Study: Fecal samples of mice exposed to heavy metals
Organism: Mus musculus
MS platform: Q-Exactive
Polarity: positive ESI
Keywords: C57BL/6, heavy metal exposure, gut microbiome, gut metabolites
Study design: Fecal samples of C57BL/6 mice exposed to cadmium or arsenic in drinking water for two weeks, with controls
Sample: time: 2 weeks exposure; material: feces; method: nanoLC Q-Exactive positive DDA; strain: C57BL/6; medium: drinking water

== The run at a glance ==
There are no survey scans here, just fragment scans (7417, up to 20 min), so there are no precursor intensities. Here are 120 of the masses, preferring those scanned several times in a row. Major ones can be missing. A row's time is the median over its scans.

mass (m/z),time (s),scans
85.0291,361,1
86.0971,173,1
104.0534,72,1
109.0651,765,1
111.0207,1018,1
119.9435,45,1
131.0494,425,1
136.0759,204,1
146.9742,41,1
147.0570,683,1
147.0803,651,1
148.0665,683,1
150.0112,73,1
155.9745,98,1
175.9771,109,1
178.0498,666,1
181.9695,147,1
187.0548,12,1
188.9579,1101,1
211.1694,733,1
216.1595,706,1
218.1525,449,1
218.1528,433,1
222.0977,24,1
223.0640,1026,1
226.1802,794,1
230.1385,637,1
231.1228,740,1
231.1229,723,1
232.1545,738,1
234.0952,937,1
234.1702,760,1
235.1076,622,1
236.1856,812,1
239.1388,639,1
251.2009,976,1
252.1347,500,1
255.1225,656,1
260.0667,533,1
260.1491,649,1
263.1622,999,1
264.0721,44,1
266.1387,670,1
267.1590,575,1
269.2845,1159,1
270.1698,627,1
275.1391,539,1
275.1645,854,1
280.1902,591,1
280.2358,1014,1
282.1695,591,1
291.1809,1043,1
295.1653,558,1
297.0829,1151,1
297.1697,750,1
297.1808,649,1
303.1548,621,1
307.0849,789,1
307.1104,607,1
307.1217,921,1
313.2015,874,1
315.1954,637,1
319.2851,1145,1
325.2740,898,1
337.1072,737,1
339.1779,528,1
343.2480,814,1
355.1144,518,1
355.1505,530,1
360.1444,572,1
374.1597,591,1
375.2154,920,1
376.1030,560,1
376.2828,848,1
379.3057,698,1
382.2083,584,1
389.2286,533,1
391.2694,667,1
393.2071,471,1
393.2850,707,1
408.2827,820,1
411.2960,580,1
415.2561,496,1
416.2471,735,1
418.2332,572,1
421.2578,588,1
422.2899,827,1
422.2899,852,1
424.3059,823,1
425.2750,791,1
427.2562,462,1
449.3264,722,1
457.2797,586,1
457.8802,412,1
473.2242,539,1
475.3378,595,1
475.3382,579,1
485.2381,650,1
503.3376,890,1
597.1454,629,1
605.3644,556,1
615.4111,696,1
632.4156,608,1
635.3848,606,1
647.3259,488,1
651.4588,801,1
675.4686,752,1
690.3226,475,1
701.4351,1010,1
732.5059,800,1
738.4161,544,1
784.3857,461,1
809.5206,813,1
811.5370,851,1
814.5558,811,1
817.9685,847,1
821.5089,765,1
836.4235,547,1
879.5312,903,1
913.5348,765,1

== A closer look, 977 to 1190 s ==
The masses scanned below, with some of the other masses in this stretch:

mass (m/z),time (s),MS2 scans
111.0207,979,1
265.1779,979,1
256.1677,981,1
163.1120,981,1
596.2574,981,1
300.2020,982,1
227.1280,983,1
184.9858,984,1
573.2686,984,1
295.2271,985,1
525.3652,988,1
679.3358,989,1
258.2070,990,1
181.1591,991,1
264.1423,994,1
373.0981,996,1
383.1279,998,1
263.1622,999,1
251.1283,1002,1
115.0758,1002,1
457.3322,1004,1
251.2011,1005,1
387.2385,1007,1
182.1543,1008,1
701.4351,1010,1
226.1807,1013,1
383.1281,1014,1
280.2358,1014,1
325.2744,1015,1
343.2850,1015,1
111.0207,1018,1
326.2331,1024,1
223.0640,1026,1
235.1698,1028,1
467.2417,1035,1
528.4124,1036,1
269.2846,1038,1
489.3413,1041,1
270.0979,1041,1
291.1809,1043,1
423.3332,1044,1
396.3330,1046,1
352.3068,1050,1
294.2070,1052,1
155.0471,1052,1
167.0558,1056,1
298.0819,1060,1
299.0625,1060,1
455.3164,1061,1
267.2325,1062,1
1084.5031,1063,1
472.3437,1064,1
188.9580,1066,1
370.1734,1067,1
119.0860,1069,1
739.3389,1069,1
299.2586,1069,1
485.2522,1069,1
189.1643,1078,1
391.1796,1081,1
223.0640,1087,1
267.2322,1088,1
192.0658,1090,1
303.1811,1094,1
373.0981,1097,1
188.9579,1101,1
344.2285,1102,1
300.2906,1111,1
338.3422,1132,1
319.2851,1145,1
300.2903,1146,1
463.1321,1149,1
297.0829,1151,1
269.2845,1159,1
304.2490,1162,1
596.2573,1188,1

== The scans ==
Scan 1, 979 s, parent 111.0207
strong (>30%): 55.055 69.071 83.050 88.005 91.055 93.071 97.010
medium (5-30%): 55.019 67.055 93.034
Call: By mass alone: 55.019 C3H3O+.

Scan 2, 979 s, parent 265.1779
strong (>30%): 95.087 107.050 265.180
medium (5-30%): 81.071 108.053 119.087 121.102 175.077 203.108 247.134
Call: Ion formula probably C14H26NaO3+. Estimated probability 0.81.
Annotated peaks: 81.071 = C6H9+ (C8H17NaO3 lost) | 95.087 = C7H11+ (C7H15NaO3 lost) | 107.050 = C7H7O+ | 119.087 = C9H11+ | 121.102 = C9H13+ | 265.180 = precursor

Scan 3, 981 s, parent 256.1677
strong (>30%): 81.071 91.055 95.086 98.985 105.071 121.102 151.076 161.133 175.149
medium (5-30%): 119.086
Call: By mass alone: 161.133 C12H17+, 121.102 C9H13+, 119.086 C9H11+, 105.071 C8H9+, 95.086 C7H11+, 91.055 C7H7+, 81.071 C6H9+. Tentative formulas, best first: C10H27NO4P+, score 0.39.

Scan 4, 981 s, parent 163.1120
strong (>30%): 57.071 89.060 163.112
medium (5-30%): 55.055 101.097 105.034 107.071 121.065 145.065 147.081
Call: Composition C11H15O+; not identified further. Estimated probability 0.97.
Annotated peaks: 55.055 = C4H7+ (C7H8O lost) | 57.071 = C4H9+ (C7H6O lost) | 105.034 = C7H5O+ (C4H10 lost) | 121.065 = C8H9O+ (C3H6 lost) | 147.081 = C10H11O+ (CH4 lost) | 163.112 = precursor

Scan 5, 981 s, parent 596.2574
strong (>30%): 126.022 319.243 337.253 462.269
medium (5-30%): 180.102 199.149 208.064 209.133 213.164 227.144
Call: [M+H]+ of C26H45NO10S2; a weak lead is 3-Sulfocholyltaurine, CC(CCC(=O)NCCS(=O)(=O)O)C1CCC2C3C(O)CC4CC(OS(=O)(=O)O)CCC4(C)C3CC(O)C12C or something close to it. Estimated probability 0.52. Likely class: Steroids and steroid derivatives.
Candidates for C26H45NO10S2 [M+H]+, with the chance of each: 3-Sulfocholyltaurine, CC(CCC(=O)NCCS(=O)(=O)O)C1CCC2C3C(O)CC4CC(OS(=O)(=O)O)CCC4(C)C3CC(O)C12C, p=0.40 | CC(CCC(=O)NCCS(=O)(=O)O)C1CCC2C3C(OS(=O)(=O)O)CC4CC(O)CCC4(C)C3CC(O)C12C, p=0.13 | CC(CCC(=O)NCCS(=O)(=O)O)C1CCC2C3C(OS(=O)(=O)O)C(O)C4CC(O)CCC4(C)C3CCC12C, p=0.06 | not listed, p=0.41
Annotated peaks: 126.022 = C2H8NO3S+ | 180.102 = C10H14NO2+ | 199.149 = C15H19+ | 208.064 = C7H14NO4S+ | 209.133 = C16H17+ | 213.164 = C16H21+ | 227.144 = C16H19O+ | 319.243 = C24H31+ | 337.253 = C24H33O+

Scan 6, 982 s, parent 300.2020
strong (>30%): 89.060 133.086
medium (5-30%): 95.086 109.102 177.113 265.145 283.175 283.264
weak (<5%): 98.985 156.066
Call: Likely Hexaethylene glycol, OCCOCCOCCOCCOCCOCCO (C12H26O7, [M+NH4]+). Estimated probability 0.88. Likely class: Organooxygen compounds.
Candidates for C12H26O7 [M+NH4]+, with the chance of each: Hexaethylene glycol, OCCOCCOCCOCCOCCOCCO, p=0.88 | not listed, p=0.12
Annotated peaks: 89.060 = C4H9O2+ (piece *CCOCCO) | 95.086 = C7H11+ | 109.102 = C8H13+ | 133.086 = C6H13O3+ (piece *CCOCCOCCO) | 156.066 = C7H10NO3+ | 283.175 = C12H27O7+ (NH3 lost)

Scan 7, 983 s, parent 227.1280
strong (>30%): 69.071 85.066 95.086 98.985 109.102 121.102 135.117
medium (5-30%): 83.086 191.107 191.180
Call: C12H19O4+; most likely C12H18O4 as [M+H]+. No structure assigned. Estimated probability 0.90.
Annotated peaks: 69.071 = C5H9+ (C7H10O4 lost) | 83.086 = C6H11+ (C6H8O4 lost) | 85.066 = C5H9O+ (C7H10O3 lost) | 95.086 = C7H11+ (C5H8O4 lost) | 109.102 = C8H13+ (C4H6O4 lost) | 121.102 = C9H13+ (C3H6O4 lost) | 135.117 = C10H15+ (C2H4O4 lost) | 191.107 = C12H15O2+ (2 H2O lost)

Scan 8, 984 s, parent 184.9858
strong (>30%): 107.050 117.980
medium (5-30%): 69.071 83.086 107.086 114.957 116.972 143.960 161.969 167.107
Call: No confident match or formula.

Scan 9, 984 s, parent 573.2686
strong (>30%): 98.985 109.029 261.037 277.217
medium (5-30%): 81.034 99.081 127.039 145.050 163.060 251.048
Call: By mass alone: 81.034 C5H5O+. Tentative formulas, best first: C24H46O13P+, score 0.14.

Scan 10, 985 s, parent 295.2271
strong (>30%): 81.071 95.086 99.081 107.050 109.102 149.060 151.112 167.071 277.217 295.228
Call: C18H31O3+; most likely C18H30O3 as [M+H]+. No structure assigned. Estimated probability 0.85.
Annotated peaks: 81.071 = C6H9+ | 95.086 = C7H11+ | 99.081 = C6H11O+ (C12H20O2 lost) | 107.050 = C7H7O+ (C11H24O2 lost) | 109.102 = C8H13+ (C10H18O3 lost) | 149.060 = C9H9O2+ | 151.112 = C10H15O+ (C8H16O2 lost) | 167.071 = C9H11O3+ (C9H20 lost) | 277.217 = C18H29O2+ (H2O lost) | 295.228 = precursor

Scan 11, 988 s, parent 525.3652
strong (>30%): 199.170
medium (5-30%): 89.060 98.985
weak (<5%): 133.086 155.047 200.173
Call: Ion formula probably C26H53O10+. Estimated probability 0.77.
Annotated peaks: 89.060 = C4H9O2+ | 199.170 = C12H23O2+

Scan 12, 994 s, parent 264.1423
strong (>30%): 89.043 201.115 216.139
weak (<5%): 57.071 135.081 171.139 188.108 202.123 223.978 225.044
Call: Ion formula probably C15H22NOS+. Estimated probability 0.68.
Annotated peaks: 89.043 = C4H9S+ (C11H13NO lost) | 201.115 = C13H15NO+• | 216.139 = C14H18NO+ (CH4S lost)

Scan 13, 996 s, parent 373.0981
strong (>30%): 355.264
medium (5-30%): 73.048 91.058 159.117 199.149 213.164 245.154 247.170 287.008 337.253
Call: By mass alone: 159.117 C12H15+.

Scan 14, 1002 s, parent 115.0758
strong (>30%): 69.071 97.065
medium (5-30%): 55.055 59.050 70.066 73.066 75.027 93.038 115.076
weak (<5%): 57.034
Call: Mass differences fit H2O to 97.065, C2H2O to 73.066, CH2O2 to 69.071, C2H4O2 to 55.055. By mass alone: 73.066 C4H9O+, 70.066 C4H8N+, 69.071 C5H9+, 59.050 C3H7O+, 55.055 C4H7+.

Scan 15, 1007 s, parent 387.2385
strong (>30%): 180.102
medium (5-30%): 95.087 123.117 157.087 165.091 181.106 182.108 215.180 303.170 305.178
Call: By mass alone: 157.087 C8H13O3+, 123.117 C9H15+, 95.087 C7H11+.

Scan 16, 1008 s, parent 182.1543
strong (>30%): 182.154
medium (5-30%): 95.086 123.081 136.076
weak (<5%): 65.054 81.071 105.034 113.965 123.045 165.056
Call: Ion formula probably C11H20NO+.

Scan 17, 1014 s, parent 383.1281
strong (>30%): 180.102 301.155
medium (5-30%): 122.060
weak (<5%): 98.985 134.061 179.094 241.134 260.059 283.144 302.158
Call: Tentative formulas, best first: C17H23N2O6S+, score 0.43.

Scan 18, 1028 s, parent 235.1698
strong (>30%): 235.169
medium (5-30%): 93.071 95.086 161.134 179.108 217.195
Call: C15H23O2+; most likely C15H22O2 as [M+H]+. No structure assigned. Estimated probability 0.73.
Candidates, with the chance of each: (3-methyl-3-tricyclo[6.2.1.02,7]undec-9-enyl) propanoate, CCC(=O)OC1(C)CCCC2C3C=CC(C3)C21 as [M+H]+, p=0.06 | Mitchellene E, CC1CCC(C(C)C(=O)O)C2C=C(CO)CCC12 as [M+H-H2O]+, p=0.04 | not listed, p=0.90
Annotated peaks: 93.071 = C7H9+ (C8H14O2 lost) | 95.086 = C7H11+ (C8H12O2 lost) | 161.134 = C12H17+ (C3H6O2 lost) | 179.108 = C11H15O2+ (C4H8 lost) | 235.169 = precursor

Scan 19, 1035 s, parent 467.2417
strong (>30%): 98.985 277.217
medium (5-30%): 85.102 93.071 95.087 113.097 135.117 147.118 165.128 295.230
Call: Tentative formulas, best first: C21H40O9P+, score 0.53; C26H36NaO6+, score 0.12. The first would be C21H39O9P as [M+H]+. Under C21H40O9P+: peaks explained: 295.230 C18H31O3+, 277.217 C18H29O2+, 165.128 C11H17O+, 147.118 C11H15+, 135.117 C10H15+, 113.097 C7H13O+, 98.985 H4O4P+, 95.087 C7H11+, 93.071 C7H9+, 85.102 C6H13+.

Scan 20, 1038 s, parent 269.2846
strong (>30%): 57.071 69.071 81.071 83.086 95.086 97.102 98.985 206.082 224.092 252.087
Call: C18H37O+; most likely C18H36O as [M+H]+. No structure assigned. Estimated probability 0.89.
Annotated peaks: 57.071 = C4H9+ | 69.071 = C5H9+ | 81.071 = C6H9+ | 83.086 = C6H11+ (C12H26O lost) | 95.086 = C7H11+ | 97.102 = C7H13+ (C11H24O lost)

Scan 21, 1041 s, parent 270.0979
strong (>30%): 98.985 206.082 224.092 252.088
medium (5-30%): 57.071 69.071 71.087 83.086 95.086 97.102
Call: C12H16NO6+; most likely C12H15NO6 as [M+H]+. No structure assigned. Estimated probability 0.90.
Annotated peaks: 57.071 = C4H9+ | 69.071 = C5H9+ | 71.087 = C5H11+ (C7H5NO6 lost) | 83.086 = C6H11+ (C6H5NO6 lost) | 95.086 = C7H11+ (C5H5NO6 lost) | 97.102 = C7H13+ (C5H3NO6 lost) | 206.082 = C11H12NO3+ (CH2O2 + H2O lost) | 224.092 = C11H14NO4+ (CH2O2 lost) | 252.088 = C12H14NO5+ (H2O lost)

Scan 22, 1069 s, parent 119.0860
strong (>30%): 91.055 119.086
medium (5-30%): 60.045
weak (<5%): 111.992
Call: Composition C9H11+; not identified further. Estimated probability 1.00.
Annotated peaks: 91.055 = C7H7+ (C2H4 lost) | 119.086 = precursor

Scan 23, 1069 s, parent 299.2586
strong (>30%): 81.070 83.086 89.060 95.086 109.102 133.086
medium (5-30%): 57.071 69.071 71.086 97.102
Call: Level 3: related to the [M+H-H2O]+ ion of stearic acid, CCCCCCCCCCCCCCCCCC(=O)O, with +O2 (+31.9898 Da). Ion formula C18H35O3+. The formula is firmer than the structure.
Annotated peaks: 57.071 = C4H9+ | 69.071 = C5H9+ | 71.086 = C5H11+ | 81.070 = C6H9+ | 83.086 = C6H11+ | 95.086 = C7H11+ | 97.102 = C7H13+ | 109.102 = C8H13+ (C10H22O3 lost)

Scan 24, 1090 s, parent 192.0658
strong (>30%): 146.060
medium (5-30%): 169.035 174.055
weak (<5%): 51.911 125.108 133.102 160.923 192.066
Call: [M+H]+ of C10H9NO3; a weak lead is (2-oxo-2,3-dihydro-1H-indol-3-yl)acetic acid, O=C(O)CC1C(O)=Nc2ccccc21 or something close to it. Estimated probability 0.66. Likely class: Indoles and derivatives.
Candidates for C10H9NO3 [M+H]+, with the chance of each: (2-oxo-2,3-dihydro-1H-indol-3-yl)acetic acid, O=C(O)CC1C(O)=Nc2ccccc21, p=0.38 | 4-hydroxy-1,2-dihydroquinoline-2-carboxylic acid, O=C(O)C1C=C(O)c2ccccc2N1, p=0.03 | not listed, p=0.59
Annotated peaks: 146.060 = C9H8NO+ (CH2O2 lost) | 174.055 = C10H8NO2+ (H2O lost) | 192.066 = precursor

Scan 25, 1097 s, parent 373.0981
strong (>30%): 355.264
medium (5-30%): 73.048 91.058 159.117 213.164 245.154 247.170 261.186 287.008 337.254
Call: By mass alone: 159.117 C12H15+.

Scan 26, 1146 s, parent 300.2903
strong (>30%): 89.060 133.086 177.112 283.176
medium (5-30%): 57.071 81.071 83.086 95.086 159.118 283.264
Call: Composition C18H38NO2+; not identified further. Much of the strong signal is not assigned to this ion.

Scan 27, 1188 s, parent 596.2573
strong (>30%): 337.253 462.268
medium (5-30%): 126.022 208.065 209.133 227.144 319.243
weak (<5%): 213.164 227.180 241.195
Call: [M+H]+ of C26H45NO10S2; a weak lead is 3-Sulfocholyltaurine, CC(CCC(=O)NCCS(=O)(=O)O)C1CCC2C3C(O)CC4CC(OS(=O)(=O)O)CCC4(C)C3CC(O)C12C or something close to it. Estimated probability 0.52. Likely class: Steroids and steroid derivatives.
Candidates for C26H45NO10S2 [M+H]+, with the chance of each: 3-Sulfocholyltaurine, CC(CCC(=O)NCCS(=O)(=O)O)C1CCC2C3C(O)CC4CC(OS(=O)(=O)O)CCC4(C)C3CC(O)C12C, p=0.40 | CC(CCC(=O)NCCS(=O)(=O)O)C1CCC2C3C(OS(=O)(=O)O)CC4CC(O)CCC4(C)C3CC(O)C12C, p=0.13 | CC(CCC(=O)NCCS(=O)(=O)O)C1CCC2C3C(OS(=O)(=O)O)C(O)C4CC(O)CCC4(C)C3CCC12C, p=0.06 | not listed, p=0.41
Annotated peaks: 126.022 = C2H8NO3S+ | 208.065 = C7H14NO4S+ | 209.133 = C16H17+ | 213.164 = C16H21+ | 227.144 = C16H19O+ | 227.180 = C17H23+ | 241.195 = C18H25+ | 319.243 = C24H31+ | 337.253 = C24H33O+

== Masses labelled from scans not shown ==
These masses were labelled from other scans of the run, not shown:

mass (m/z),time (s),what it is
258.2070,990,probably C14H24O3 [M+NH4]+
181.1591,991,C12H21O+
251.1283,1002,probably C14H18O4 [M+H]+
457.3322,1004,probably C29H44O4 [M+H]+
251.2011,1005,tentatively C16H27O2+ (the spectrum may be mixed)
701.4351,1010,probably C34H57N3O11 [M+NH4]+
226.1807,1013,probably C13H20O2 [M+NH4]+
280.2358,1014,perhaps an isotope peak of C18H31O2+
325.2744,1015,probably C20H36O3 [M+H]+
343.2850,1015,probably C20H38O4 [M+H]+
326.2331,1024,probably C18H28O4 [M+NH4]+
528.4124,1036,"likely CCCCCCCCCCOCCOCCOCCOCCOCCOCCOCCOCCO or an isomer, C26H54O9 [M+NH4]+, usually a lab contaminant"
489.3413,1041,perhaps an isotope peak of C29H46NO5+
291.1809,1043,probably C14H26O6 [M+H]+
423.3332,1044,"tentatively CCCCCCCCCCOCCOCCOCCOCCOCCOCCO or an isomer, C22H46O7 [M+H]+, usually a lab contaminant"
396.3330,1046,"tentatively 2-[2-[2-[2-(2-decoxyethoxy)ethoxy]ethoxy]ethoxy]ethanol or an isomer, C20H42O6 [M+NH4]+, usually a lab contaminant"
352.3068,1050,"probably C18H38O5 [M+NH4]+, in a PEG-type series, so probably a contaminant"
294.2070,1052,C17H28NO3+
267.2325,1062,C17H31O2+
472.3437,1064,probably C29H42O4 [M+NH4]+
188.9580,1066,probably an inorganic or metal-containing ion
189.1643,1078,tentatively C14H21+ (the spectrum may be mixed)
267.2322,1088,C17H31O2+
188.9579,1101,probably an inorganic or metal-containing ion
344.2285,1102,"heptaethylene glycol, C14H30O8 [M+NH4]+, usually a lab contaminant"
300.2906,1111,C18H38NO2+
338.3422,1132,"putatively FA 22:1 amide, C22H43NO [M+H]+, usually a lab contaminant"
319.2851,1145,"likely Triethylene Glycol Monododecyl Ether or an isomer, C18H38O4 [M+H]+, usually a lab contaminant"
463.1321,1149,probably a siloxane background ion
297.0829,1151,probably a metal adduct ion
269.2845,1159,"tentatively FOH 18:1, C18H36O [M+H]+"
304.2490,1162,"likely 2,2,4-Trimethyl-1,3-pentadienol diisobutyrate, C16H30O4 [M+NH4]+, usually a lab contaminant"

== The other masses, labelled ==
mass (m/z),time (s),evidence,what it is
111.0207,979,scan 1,unknown
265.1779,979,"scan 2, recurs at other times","tentatively C14H26NaO3+ (perhaps background, or a peak's tail)"
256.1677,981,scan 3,unknown
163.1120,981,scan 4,C11H15O+
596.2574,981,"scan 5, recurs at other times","tentatively 3-Sulfocholyltaurine or an isomer, C26H45NO10S2 [M+H]+ (perhaps background, or a peak's tail)"
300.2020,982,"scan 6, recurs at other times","likely Hexaethylene glycol, C12H26O7 [M+NH4]+, usually a lab contaminant (perhaps background, or a peak's tail)"
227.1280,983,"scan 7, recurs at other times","probably C12H18O4 [M+H]+ (perhaps background, or a peak's tail)"
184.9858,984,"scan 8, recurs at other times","unknown (perhaps background, or a peak's tail)"
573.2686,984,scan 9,unknown
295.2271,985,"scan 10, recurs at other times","probably C18H30O3 [M+H]+ (perhaps background, or a peak's tail)"
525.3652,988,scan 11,tentatively C26H53O10+
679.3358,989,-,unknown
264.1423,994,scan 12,tentatively C15H22NOS+
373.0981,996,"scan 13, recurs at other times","unknown (perhaps background, or a peak's tail)"
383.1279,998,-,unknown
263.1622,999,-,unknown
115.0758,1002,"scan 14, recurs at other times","unknown (perhaps background, or a peak's tail)"
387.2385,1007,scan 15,unknown
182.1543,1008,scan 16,tentatively C11H20NO+
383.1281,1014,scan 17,unknown
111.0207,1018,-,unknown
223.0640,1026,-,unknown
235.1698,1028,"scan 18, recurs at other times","probably C15H22O2 [M+H]+ (perhaps background, or a peak's tail)"
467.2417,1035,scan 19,unknown
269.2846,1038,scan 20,probably C18H36O [M+H]+
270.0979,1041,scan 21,probably C12H15NO6 [M+H]+
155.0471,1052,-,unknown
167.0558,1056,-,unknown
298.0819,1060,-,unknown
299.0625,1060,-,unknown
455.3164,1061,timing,probably [M+H]+ of the molecule that gives 472.3437 (C29H42O4)
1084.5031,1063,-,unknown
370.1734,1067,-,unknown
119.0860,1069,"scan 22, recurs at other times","C9H11+ (perhaps background, or a peak's tail)"
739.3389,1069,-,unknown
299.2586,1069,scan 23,C18H35O3+
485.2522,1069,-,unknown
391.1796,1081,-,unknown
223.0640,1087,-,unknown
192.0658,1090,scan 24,"tentatively (2-oxo-2,3-dihydro-1H-indol-3-yl)acetic acid or an isomer, C10H9NO3 [M+H]+"
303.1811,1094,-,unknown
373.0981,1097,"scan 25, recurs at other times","unknown (perhaps background, or a peak's tail)"
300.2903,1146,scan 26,probably C18H38NO2+ (the spectrum may be mixed)
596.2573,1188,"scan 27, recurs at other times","tentatively 3-Sulfocholyltaurine or an isomer, C26H45NO10S2 [M+H]+ (perhaps background, or a peak's tail)"

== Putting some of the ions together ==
- At 1064 s, 2 masses probably come from one molecule, C29H42O4: 472.3437 [M+NH4]+ and 455.3164 [M+H]+.